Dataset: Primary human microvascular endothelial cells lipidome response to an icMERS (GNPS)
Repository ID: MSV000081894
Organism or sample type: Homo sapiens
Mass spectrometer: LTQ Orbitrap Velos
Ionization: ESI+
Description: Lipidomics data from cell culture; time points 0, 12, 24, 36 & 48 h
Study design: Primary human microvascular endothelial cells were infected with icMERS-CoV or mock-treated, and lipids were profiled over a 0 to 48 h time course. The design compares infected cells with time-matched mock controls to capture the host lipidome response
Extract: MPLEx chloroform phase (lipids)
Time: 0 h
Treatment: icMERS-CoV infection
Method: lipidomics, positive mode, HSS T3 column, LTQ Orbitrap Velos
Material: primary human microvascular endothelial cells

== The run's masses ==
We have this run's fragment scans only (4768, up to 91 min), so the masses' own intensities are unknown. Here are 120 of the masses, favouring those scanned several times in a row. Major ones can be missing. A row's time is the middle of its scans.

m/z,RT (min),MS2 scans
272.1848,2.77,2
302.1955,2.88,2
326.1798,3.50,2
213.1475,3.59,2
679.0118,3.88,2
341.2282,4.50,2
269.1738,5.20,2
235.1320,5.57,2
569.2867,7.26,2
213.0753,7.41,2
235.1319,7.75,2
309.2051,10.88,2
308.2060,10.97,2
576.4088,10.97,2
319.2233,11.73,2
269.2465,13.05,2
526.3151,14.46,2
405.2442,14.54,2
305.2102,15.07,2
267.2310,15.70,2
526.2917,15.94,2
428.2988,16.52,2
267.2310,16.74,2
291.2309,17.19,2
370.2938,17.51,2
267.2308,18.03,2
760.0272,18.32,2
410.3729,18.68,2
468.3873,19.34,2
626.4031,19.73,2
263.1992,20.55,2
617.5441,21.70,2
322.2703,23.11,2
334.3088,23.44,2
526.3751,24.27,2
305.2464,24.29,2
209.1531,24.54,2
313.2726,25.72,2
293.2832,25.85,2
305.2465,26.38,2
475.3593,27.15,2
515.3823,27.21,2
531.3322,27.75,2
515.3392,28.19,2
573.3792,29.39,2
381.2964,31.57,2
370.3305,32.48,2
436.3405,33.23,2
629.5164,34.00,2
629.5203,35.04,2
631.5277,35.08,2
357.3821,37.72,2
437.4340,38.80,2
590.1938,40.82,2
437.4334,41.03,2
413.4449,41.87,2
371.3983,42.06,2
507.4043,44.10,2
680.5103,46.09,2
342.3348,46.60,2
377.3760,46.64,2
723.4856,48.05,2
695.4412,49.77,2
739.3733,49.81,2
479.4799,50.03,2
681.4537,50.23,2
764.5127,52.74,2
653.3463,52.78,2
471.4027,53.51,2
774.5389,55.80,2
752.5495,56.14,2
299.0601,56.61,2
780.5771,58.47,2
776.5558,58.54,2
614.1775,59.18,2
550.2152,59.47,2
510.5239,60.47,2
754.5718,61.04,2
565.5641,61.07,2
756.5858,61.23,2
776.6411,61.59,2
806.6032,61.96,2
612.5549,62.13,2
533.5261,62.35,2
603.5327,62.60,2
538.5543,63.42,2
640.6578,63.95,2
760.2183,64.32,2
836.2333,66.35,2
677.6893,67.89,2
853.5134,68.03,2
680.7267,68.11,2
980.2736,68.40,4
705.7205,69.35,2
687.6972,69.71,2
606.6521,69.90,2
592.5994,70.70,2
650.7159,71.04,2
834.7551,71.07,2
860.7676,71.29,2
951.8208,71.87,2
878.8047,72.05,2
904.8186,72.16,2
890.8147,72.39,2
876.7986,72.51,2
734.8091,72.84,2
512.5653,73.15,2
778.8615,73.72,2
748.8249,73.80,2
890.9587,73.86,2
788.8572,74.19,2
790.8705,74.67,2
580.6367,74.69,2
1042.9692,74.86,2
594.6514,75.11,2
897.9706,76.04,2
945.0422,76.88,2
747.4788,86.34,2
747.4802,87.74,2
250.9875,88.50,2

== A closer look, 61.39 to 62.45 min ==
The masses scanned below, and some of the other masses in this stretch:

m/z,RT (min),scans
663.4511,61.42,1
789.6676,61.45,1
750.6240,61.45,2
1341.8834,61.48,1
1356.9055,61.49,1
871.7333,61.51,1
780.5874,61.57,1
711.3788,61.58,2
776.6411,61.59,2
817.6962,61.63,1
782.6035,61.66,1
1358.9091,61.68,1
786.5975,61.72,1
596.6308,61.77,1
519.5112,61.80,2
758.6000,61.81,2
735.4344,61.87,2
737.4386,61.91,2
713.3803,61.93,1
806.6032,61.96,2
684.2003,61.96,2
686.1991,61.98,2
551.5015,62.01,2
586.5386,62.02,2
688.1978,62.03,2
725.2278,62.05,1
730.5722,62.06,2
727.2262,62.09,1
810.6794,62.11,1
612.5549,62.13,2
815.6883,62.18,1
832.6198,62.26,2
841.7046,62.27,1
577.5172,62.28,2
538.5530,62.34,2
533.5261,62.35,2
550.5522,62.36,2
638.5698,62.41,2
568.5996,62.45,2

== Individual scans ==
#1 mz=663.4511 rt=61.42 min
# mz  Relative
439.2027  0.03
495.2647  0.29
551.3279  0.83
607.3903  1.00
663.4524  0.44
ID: Precursor loses C4H8 to 607.3903. Peaks explained: 607.3903 C38H56O4P+, 551.3279 C34H48O4P+. Likely Tris(2,4-di-tert-butylphenyl)phosphate, CC(C)(C)c1ccc(OP(=O)(Oc2ccc(C(C)(C)C)cc2C(C)(C)C)Oc2ccc(C(C)(C)C)cc2C(C)(C)C)c(C(C)(C)C)c1 (C42H63O4P, [M+H]+). Likely class: Organic phosphoric acids and derivatives.
Possible structures for C42H63O4P [M+H]+ (probability):
- Tris(2,4-di-tert-butylphenyl)phosphate, CC(C)(C)c1ccc(OP(=O)(Oc2ccc(C(C)(C)C)cc2C(C)(C)C)Oc2ccc(C(C)(C)C)cc2C(C)(C)C)c(C(C)(C)C)c1 (78%)
- something else (22%)

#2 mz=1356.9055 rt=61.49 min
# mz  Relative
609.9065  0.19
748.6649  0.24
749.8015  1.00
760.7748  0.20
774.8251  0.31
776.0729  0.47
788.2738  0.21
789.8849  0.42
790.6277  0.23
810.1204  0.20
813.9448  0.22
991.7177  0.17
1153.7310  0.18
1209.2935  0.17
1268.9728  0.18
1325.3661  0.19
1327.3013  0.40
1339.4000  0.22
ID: Tentative composition C68H130N3O23+. This ion alone may not settle the call. Some main peaks are unassigned, so the spectrum may be mixed.

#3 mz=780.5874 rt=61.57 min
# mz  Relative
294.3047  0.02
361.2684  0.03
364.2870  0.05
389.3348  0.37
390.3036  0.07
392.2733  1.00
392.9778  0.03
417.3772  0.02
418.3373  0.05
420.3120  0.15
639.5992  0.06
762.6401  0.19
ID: Tentative composition C45H83NO7P+. This scan alone may not settle the call.

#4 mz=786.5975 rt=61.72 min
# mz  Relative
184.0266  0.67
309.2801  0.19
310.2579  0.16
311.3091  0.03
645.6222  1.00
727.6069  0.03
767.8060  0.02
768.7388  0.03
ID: Tentative composition C44H85NO8P+.

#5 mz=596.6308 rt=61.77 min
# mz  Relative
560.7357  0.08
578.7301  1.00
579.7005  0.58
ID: Tentative composition C39H82NO2+. This scan alone may not settle the call.

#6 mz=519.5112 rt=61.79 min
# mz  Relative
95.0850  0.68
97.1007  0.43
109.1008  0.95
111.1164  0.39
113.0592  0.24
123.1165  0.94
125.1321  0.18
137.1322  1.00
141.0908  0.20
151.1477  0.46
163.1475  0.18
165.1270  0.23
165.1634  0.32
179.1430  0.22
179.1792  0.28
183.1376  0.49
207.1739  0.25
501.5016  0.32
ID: Tentative composition C35H67O2+.

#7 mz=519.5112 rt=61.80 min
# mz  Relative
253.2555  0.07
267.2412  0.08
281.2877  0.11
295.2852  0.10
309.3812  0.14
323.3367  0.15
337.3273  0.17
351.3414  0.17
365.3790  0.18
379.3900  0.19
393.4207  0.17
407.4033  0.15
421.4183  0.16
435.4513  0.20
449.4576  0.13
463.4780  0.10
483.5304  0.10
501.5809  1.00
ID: Tentative composition C35H67O2+. This scan alone may not settle the call. Some main peaks are unassigned, so the spectrum may be mixed.

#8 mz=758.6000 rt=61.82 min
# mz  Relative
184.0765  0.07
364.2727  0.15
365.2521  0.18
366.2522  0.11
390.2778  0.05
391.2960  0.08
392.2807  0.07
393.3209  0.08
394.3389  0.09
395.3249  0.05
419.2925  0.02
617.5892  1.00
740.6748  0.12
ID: Tentative composition C43H85NO7P+. This scan alone may not settle the call.

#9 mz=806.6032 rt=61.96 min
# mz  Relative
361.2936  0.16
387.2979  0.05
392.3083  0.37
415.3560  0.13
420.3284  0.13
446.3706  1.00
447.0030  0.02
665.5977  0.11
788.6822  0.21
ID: Peaks explained: 665.5977 C42H82O3P+, 415.3560 C28H47O2+. Tentative composition C47H85NO7P+.

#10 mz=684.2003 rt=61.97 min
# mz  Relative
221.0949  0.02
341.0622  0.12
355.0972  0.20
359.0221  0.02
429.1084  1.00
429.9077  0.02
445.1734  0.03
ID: Reads as siloxane background ion. This scan alone may not settle the call.

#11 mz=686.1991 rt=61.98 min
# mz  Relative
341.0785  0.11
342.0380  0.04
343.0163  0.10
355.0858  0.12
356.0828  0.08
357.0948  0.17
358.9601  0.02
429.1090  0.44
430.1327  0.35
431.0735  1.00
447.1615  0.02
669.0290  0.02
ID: Reads as siloxane background ion. This scan alone may not settle the call.

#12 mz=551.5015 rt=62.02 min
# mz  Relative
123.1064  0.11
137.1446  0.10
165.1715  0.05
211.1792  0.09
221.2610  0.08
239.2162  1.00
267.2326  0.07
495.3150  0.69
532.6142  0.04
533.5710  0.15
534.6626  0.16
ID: Tentative composition C35H67O4+.

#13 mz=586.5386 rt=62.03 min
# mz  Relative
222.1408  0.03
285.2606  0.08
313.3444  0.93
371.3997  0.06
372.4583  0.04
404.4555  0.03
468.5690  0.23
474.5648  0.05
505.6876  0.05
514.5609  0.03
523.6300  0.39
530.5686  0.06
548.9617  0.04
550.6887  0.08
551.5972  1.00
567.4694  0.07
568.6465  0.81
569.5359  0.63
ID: Tentative composition C35H72NO5+.

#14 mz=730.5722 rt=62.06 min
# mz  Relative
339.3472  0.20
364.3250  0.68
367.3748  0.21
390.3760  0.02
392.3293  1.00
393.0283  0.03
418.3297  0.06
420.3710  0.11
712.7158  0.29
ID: The ion is C41H81NO7P+. Likely class: Glycerophospholipids. This scan alone may not settle the call.

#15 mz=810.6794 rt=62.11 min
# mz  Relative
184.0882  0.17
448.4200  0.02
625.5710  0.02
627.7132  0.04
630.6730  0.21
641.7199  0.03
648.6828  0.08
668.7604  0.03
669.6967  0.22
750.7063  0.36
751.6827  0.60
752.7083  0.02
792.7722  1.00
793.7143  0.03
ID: Tentative composition C48H92NO8+. This scan alone may not settle the call. Some main peaks are unassigned, so the spectrum may be mixed.

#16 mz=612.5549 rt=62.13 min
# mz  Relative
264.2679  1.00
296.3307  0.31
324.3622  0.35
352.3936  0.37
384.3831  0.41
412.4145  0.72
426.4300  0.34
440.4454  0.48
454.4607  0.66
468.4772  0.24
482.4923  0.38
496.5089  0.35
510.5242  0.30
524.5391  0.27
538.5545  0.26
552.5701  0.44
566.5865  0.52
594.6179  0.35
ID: Assigned product ions: 454.4607 C29H60NO2+, 412.4145 C26H54NO2+, 264.2679 C18H34N+. The ion is C37H74NO5+.

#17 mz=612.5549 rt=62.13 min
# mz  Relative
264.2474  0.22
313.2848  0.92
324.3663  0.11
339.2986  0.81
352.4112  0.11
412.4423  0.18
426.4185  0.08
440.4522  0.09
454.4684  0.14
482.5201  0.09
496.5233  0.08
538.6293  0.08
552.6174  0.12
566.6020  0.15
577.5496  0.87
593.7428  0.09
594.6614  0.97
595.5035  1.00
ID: Tentative composition C37H74NO5+. This scan alone may not settle the call. Some main peaks are unassigned, so the spectrum may be mixed.

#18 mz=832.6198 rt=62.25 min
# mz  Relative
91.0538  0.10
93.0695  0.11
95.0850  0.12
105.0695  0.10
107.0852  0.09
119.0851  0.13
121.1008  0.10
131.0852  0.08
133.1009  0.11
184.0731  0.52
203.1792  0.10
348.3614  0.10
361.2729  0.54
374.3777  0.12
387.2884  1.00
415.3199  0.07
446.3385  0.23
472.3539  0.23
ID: The ion is C49H87NO7P+. Likely class: Glycerophospholipids.

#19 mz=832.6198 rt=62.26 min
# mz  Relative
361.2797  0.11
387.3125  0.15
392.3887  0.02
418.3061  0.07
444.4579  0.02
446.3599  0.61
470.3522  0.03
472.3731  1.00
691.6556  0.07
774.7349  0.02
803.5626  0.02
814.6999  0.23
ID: The ion is C49H87NO7P+. This scan alone may not settle the call.

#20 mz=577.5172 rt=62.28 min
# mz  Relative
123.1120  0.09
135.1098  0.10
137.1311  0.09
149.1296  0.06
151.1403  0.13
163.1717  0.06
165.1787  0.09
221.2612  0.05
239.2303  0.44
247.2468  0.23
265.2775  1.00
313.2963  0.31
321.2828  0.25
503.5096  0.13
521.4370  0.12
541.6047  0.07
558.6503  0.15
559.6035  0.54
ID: The ion is C37H69O4+. This scan alone may not settle the call.

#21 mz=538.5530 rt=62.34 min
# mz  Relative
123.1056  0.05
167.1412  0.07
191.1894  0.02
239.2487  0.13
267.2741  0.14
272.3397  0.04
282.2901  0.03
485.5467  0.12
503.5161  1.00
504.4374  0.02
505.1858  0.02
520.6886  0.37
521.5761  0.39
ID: Precursor loses H2O + NH3 to 503.5161. Tentative composition C35H72NO2+.

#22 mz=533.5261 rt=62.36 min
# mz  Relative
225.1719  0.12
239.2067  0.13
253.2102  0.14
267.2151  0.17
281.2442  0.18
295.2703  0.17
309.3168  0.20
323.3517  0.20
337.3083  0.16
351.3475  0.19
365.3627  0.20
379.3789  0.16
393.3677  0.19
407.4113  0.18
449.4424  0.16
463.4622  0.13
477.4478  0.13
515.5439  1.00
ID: The ion is C36H69O2+. This scan alone may not settle the call. Some main peaks are unassigned, so the spectrum may be mixed.

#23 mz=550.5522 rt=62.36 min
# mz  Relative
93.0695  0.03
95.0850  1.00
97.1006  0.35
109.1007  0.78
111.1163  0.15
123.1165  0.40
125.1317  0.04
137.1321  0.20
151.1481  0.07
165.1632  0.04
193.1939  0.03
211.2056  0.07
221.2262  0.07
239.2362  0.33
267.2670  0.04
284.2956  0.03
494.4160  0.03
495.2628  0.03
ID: Candidate ion formulas, none certain: C36H72NO2+, score 0.53. If C36H72NO2+: peaks explained: 239.2362 C16H31O+, 137.1321 C10H17+, 123.1165 C9H15+, 109.1007 C8H13+, 97.1006 C7H13+, 95.0850 C7H11+. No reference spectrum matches.

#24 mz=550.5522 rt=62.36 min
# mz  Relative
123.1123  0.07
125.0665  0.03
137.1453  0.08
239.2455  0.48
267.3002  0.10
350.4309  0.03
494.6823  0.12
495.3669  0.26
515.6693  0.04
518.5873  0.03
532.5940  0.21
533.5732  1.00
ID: Tentative composition C36H72NO2+. This scan alone may not settle the call. Some main peaks are unassigned, so the spectrum may be mixed.

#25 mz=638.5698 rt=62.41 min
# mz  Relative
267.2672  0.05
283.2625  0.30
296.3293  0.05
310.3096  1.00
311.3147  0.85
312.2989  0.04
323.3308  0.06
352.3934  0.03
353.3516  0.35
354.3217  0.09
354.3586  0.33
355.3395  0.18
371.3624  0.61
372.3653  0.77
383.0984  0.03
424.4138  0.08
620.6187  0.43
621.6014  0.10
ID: Tentative composition C39H76NO5+.

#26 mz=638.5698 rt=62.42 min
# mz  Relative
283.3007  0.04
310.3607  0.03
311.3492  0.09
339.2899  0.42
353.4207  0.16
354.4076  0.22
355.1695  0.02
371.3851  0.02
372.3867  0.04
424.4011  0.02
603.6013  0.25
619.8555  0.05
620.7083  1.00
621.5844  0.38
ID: Tentative composition C39H76NO5+. Some main peaks are unassigned, so the spectrum may be mixed.

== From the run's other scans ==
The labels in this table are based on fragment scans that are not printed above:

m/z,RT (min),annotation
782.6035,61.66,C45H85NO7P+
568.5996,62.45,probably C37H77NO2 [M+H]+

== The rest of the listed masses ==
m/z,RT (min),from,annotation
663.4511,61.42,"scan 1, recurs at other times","likely Tris(2,4-di-tert-butylphenyl)phosphate, C42H63O4P [M+H]+, usually a lab contaminant (perhaps background, or a peak's tail)"
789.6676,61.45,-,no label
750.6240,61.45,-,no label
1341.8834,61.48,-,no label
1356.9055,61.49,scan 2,tentatively C68H130N3O23+ (the spectrum may be mixed)
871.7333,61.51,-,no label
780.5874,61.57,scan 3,tentatively C45H83NO7P+
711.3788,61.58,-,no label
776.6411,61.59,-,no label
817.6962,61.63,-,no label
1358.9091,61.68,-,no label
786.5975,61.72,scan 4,tentatively C44H85NO8P+
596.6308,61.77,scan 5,tentatively C39H82NO2+
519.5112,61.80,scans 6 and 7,tentatively C35H67O2+
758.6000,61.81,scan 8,tentatively C43H85NO7P+
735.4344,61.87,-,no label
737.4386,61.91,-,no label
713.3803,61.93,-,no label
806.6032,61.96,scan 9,tentatively C47H85NO7P+
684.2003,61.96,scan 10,probably a siloxane background ion
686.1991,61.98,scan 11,probably a siloxane background ion
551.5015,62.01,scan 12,tentatively C35H67O4+
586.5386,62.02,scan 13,tentatively C35H72NO5+
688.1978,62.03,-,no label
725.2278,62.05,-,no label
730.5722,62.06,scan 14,probably C41H81NO7P+
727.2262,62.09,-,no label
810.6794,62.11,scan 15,tentatively C48H92NO8+ (the spectrum may be mixed)
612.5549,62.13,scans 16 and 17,C37H74NO5+
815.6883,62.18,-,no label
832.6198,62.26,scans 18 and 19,C49H87NO7P+
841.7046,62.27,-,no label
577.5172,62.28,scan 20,probably C37H69O4+
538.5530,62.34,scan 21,tentatively C35H72NO2+
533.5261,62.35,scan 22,probably C36H69O2+ (the spectrum may be mixed)
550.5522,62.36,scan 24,tentatively C36H72NO2+ (the spectrum may be mixed)
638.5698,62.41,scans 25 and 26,tentatively C39H76NO5+